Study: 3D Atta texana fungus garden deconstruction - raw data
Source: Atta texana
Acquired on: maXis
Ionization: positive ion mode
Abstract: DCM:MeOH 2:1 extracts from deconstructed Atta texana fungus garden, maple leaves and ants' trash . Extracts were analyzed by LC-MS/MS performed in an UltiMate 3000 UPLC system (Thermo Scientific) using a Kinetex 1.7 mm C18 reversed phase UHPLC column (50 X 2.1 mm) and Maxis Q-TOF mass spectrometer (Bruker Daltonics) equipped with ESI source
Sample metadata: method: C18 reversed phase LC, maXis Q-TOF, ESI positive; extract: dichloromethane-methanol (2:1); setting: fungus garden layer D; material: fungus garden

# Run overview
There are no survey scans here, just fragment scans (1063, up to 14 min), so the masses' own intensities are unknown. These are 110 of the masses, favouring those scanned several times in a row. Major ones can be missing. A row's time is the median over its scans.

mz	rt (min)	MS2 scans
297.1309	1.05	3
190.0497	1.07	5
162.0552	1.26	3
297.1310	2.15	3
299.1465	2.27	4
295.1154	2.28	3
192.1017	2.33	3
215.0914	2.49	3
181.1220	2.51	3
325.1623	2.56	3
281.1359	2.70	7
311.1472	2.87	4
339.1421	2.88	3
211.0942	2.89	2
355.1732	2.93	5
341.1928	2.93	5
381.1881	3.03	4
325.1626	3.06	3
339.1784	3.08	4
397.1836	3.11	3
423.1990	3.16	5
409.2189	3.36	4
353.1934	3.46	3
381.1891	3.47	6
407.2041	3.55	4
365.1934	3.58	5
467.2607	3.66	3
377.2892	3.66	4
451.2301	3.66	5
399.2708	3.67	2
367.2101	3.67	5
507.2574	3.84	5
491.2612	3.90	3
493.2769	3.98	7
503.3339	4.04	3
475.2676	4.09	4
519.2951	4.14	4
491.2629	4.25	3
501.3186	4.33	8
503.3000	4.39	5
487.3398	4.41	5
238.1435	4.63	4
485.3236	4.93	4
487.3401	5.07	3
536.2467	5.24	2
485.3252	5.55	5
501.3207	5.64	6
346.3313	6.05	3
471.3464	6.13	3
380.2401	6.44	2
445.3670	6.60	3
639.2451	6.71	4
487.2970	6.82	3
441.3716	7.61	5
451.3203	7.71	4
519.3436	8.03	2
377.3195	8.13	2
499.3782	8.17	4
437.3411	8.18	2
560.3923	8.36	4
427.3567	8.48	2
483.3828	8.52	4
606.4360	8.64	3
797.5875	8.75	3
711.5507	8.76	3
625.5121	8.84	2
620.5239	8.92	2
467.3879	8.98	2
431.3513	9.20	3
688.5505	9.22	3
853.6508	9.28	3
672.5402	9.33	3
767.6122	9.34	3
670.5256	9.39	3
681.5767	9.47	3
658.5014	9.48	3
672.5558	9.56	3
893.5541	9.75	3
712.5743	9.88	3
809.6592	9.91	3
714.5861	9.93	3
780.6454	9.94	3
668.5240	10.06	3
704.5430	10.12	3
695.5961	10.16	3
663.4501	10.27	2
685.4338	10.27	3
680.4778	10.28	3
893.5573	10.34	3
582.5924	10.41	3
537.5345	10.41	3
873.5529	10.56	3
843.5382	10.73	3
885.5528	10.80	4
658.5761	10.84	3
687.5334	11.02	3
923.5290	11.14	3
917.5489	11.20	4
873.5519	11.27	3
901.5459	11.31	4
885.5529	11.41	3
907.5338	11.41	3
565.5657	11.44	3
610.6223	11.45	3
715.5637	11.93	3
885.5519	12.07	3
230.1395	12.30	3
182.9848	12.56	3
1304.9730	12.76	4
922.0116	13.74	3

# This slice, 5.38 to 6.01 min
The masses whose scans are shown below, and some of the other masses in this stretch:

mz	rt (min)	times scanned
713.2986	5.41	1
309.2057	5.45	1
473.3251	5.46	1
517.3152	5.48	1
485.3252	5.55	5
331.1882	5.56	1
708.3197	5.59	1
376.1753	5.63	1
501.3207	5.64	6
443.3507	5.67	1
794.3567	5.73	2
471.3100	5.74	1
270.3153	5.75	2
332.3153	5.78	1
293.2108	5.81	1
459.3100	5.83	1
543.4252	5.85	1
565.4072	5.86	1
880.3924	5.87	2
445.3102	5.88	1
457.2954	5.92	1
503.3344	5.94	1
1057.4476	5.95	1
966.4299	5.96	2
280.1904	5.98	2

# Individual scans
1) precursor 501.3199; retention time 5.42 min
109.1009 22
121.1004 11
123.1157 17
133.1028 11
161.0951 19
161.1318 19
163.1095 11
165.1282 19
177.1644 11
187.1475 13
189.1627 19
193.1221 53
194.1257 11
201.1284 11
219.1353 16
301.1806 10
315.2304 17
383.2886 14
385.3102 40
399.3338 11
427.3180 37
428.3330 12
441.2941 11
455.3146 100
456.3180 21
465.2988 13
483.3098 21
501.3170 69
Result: Losses from the precursor: H2O to 483.3098, 2 H2O to 465.2988, CH2O2 to 455.3146. Low-mass fragments fit 161.1318 C12H17+, 121.1004 C9H13+, 109.1009 C8H13+.

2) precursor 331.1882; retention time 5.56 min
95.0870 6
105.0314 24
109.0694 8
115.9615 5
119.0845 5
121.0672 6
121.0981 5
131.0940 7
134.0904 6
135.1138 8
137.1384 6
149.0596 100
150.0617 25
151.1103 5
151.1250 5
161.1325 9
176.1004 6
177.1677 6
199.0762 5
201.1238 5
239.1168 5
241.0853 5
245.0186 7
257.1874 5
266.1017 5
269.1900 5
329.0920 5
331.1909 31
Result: Best ion formula, uncertain: C18H28NaO4+. (p = 0.69).
Assigned peaks: 105.0314 C5H6NaO+; 119.0845 C9H11+; 149.0596 C9H9O2+; 161.1325 C12H17+; 201.1238 C12H18NaO+; 257.1874 C16H26NaO+; 331.1909 C18H28NaO4+ precursor

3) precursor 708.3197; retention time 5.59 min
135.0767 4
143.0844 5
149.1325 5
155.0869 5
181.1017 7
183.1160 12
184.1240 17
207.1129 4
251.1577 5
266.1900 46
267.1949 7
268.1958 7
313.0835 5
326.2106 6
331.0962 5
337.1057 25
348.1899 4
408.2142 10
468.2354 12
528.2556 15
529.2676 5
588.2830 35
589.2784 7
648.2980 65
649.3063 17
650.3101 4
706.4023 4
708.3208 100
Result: Losses from the precursor: C2H4O2 to 648.2980, C6H12O6 to 528.2556. Low-mass fragments fit 149.1325 C11H17+.

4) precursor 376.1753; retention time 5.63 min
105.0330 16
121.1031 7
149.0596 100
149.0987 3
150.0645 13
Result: [M+NH4]+ of C20H22O6: Triethylene glycol dibenzoate, O=C(OCCOCCOCCOC(=O)c1ccccc1)c1ccccc1. (p = 0.93). Class: Benzene and substituted derivatives.
Assigned peaks: 105.0330 C7H5O+ benzoyl; 149.0596 C9H9O2+
Chance of each structure for C20H22O6 [M+NH4]+: 93% Triethylene glycol dibenzoate, O=C(OCCOCCOCCOC(=O)c1ccccc1)c1ccccc1; 7% something else

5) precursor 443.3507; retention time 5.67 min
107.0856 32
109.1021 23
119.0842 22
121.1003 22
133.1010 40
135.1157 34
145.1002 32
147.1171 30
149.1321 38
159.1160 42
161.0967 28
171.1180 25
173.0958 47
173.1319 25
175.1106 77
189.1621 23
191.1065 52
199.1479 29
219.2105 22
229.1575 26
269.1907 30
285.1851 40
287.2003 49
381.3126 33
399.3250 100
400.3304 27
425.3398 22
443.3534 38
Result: The ion is C29H47O3+. (p = 1.00).
Assigned peaks: 107.0856 C8H11+; 121.1003 C9H13+; 133.1010 C10H13+; 145.1002 C11H13+; 147.1171 C11H15+; 149.1321 C11H17+; 159.1160 C12H15+; 161.0967 C11H13O+; 173.0958 C12H13O+; 173.1319 C13H17+; 191.1065 C12H15O2+; 199.1479 C15H19+; 219.2105 C16H27+; 229.1575 C16H21O+; 269.1907 C19H25O+; 285.1851 C19H25O2+; 287.2003 C19H27O2+; 399.3250 C27H43O2+; 425.3398 C29H45O2+; 443.3534 C29H47O3+ precursor

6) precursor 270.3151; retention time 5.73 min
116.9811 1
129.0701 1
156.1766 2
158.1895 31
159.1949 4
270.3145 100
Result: Tentatively Dimethyldioctylammonium, CCCCCCCC[N+](C)(C)CCCCCCCC (C18H40N, [M]+). A better scan would help confirm this. (p = 0.57).
Assigned peaks: 158.1895 C10H24N+; 270.3145 C18H40N+ precursor
Chance of each structure for C18H40N [M]+: 57% Dimethyldioctylammonium, CCCCCCCC[N+](C)(C)CCCCCCCC; 43% something else

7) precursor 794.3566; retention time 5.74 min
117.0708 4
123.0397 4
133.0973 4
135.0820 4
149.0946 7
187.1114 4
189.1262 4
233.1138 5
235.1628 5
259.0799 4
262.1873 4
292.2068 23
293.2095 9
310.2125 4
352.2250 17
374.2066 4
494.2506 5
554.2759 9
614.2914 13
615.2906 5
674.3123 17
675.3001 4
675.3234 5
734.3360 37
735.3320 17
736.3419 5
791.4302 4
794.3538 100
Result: Losses from the precursor: C2H4O2 to 734.3360, C6H12O6 to 614.2914. Low-mass fragments fit 133.0973 C5H13N2O2+.

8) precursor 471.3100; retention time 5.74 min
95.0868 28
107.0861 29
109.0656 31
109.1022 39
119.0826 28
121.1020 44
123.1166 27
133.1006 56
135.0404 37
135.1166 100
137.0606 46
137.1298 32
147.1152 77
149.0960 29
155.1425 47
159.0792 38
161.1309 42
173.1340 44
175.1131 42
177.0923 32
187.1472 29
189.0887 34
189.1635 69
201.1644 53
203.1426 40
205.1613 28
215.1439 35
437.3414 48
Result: The ion is C29H43O5+.

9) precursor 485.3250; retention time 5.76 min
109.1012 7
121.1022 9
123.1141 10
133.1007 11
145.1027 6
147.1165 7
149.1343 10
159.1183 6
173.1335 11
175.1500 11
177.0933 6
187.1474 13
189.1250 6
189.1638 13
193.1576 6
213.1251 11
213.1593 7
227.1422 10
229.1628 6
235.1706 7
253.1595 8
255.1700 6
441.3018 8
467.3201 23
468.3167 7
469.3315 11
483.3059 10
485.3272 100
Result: The ion is C30H45O5+.

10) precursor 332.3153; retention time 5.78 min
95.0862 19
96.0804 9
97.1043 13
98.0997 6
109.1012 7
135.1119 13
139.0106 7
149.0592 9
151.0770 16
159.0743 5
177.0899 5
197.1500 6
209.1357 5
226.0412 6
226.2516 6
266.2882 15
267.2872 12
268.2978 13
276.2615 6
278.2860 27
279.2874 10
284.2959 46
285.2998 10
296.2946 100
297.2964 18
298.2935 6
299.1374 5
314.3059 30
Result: Best ion formula, uncertain: C19H42NO3+. A better scan would help confirm this. (p = 0.89).
Assigned peaks: 95.0862 C7H11+; 96.0804 C6H10N+; 109.1012 C8H13+; 226.2516 C15H32N+; 284.2959 C18H38NO+; 296.2946 C19H38NO+; 314.3059 C19H40NO2+

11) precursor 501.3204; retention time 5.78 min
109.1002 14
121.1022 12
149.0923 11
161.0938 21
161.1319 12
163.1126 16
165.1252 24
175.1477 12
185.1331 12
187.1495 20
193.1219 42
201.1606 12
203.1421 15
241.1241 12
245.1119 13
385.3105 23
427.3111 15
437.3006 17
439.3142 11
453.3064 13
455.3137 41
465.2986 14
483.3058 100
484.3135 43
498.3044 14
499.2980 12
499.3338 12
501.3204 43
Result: The ion is C30H45O6+.

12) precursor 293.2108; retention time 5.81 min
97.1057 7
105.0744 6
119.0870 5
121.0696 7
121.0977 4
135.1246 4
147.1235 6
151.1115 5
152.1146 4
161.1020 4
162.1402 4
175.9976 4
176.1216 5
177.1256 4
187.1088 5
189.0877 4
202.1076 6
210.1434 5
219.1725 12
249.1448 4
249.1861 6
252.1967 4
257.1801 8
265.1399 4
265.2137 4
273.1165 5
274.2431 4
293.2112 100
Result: The ion is C18H29O3+. A better scan would help confirm this.

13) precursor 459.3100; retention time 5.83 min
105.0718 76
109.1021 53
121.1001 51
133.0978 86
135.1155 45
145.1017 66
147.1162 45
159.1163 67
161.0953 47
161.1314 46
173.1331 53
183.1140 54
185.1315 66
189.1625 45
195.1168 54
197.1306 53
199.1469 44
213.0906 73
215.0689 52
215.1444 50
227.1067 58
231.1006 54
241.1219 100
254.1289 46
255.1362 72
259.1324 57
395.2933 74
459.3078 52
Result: The ion is C28H43O5+. (p = 0.95).
Assigned peaks: 109.1021 C8H13+; 121.1001 C9H13+; 145.1017 C11H13+; 147.1162 C11H15+; 159.1163 C12H15+; 161.0953 C11H13O+; 161.1314 C12H17+; 173.1331 C13H17+; 185.1315 C14H17+; 195.1168 C15H15+; 213.0906 C14H13O2+; 227.1067 C15H15O2+; 231.1006 C14H15O3+; 241.1219 C16H17O2+; 254.1289 C17H18O2+•; 259.1324 C16H19O3+; 395.2933 C27H39O2+; 459.3078 C28H43O5+ precursor
Chance of each structure for C28H42O5 [M+H]+: 14% Sominone, CC1=C(CO)C(=O)OC(C(C)C2CCC3C4CC=C5CC(O)CC(O)C5(C)C4CCC23C)C1; 86% something else

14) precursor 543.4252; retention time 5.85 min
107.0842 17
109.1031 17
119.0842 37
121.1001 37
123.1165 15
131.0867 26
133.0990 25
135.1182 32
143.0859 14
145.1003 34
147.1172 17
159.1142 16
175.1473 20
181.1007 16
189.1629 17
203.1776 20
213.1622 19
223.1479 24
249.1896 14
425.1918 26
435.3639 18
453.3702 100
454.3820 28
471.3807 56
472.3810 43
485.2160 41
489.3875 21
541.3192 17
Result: Low-mass fragments fit 147.1172 C11H15+, 145.1003 C11H13+, 143.0859 C11H11+, 123.1165 C9H15+.

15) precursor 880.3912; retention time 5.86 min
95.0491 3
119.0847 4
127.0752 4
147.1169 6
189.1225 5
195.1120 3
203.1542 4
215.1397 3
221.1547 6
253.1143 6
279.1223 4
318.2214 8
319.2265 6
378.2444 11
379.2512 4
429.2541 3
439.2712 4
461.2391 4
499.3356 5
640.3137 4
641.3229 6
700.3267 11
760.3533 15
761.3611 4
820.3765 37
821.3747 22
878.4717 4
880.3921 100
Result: Losses from the precursor: C6H12O6 to 700.3267. Low-mass fragments fit 147.1169 C11H15+, 127.0752 C7H11O2+, 119.0847 C9H11+, 95.0491 C6H7O+.

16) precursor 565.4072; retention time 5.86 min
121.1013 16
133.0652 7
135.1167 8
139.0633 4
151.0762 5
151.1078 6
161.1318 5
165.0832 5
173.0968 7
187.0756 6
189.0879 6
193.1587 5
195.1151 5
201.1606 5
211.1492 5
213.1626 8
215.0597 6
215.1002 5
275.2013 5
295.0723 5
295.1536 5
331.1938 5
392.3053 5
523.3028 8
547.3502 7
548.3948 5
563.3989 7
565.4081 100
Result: Low-mass fragments fit 161.1318 C12H17+, 151.1078 C5H15N2O3+, 135.1167 C10H15+, 121.1013 C9H13+.

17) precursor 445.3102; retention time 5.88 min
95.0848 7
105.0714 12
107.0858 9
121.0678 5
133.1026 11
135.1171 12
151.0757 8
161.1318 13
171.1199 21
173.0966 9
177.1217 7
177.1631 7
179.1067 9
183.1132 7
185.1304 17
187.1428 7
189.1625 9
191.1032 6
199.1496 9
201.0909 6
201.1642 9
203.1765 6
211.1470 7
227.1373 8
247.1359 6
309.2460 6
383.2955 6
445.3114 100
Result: Best ion formula, uncertain: C31H41O2+.

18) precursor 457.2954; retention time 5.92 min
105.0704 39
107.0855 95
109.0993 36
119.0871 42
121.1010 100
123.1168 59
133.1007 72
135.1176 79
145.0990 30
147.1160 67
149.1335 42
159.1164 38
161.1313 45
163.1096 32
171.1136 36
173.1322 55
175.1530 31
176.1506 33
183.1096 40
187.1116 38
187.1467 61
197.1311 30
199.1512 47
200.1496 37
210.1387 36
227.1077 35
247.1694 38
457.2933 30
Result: The ion is C28H41O5+.

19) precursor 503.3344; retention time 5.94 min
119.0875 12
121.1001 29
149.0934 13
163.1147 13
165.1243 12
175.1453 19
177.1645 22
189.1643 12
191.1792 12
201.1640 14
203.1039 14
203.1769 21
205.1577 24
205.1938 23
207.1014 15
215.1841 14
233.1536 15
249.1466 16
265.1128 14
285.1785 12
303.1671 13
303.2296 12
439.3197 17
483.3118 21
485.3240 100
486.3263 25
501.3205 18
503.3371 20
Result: The ion is C30H47O6+. A better scan would help confirm this.

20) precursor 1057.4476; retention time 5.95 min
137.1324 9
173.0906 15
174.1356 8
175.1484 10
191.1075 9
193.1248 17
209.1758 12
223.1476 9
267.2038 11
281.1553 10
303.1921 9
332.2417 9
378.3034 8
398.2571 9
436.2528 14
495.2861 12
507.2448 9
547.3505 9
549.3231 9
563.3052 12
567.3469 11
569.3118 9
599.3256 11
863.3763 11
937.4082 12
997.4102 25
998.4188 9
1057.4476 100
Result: Best ion formula, uncertain: C48H74NaO24+. A better scan would help confirm this.

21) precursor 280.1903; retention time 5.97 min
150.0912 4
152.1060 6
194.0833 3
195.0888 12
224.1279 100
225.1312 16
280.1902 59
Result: Ion C16H26NO3+, likely [M+H]+ of C16H25NO3; structure open. (p = 0.97).
Assigned peaks: 150.0912 C9H12NO+; 152.1060 C9H14NO+; 195.0888 C10H13NO3+•; 224.1279 C12H18NO3+; 280.1902 C16H26NO3+ precursor

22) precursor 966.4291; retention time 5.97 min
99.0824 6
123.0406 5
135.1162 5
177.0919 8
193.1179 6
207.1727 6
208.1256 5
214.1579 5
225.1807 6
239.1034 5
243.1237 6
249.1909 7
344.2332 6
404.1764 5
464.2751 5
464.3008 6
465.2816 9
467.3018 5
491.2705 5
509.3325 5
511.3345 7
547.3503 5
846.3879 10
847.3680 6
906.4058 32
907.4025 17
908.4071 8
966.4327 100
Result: Losses from the precursor: C2H4O2 to 906.4058. Low-mass fragments fit 135.1162 C10H15+.

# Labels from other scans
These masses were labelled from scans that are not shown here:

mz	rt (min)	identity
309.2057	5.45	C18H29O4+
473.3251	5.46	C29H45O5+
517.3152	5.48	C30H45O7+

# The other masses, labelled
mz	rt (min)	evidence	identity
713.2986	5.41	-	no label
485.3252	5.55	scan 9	probably C30H45O5+
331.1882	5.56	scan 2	tentatively C18H28NaO4+
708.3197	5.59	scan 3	no label
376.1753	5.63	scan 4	Triethylene glycol dibenzoate, C20H22O6 [M+NH4]+, usually a lab contaminant
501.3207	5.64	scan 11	probably C30H45O6+
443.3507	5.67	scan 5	C29H47O3+
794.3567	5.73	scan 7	no label
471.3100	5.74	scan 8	probably C29H43O5+
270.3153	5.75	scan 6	tentatively Dimethyldioctylammonium, C18H40N [M]+, usually a lab contaminant
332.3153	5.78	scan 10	tentatively C19H42NO3+
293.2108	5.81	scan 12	probably C18H29O3+
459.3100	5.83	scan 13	C28H43O5+
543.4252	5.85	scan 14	no label
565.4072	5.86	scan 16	no label
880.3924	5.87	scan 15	no label
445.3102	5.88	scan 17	tentatively C31H41O2+
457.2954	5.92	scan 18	probably C28H41O5+
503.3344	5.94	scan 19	probably C30H47O6+
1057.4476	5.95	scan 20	tentatively C48H74NaO24+
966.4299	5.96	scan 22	no label
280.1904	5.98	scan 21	probably C16H25NO3 [M+H]+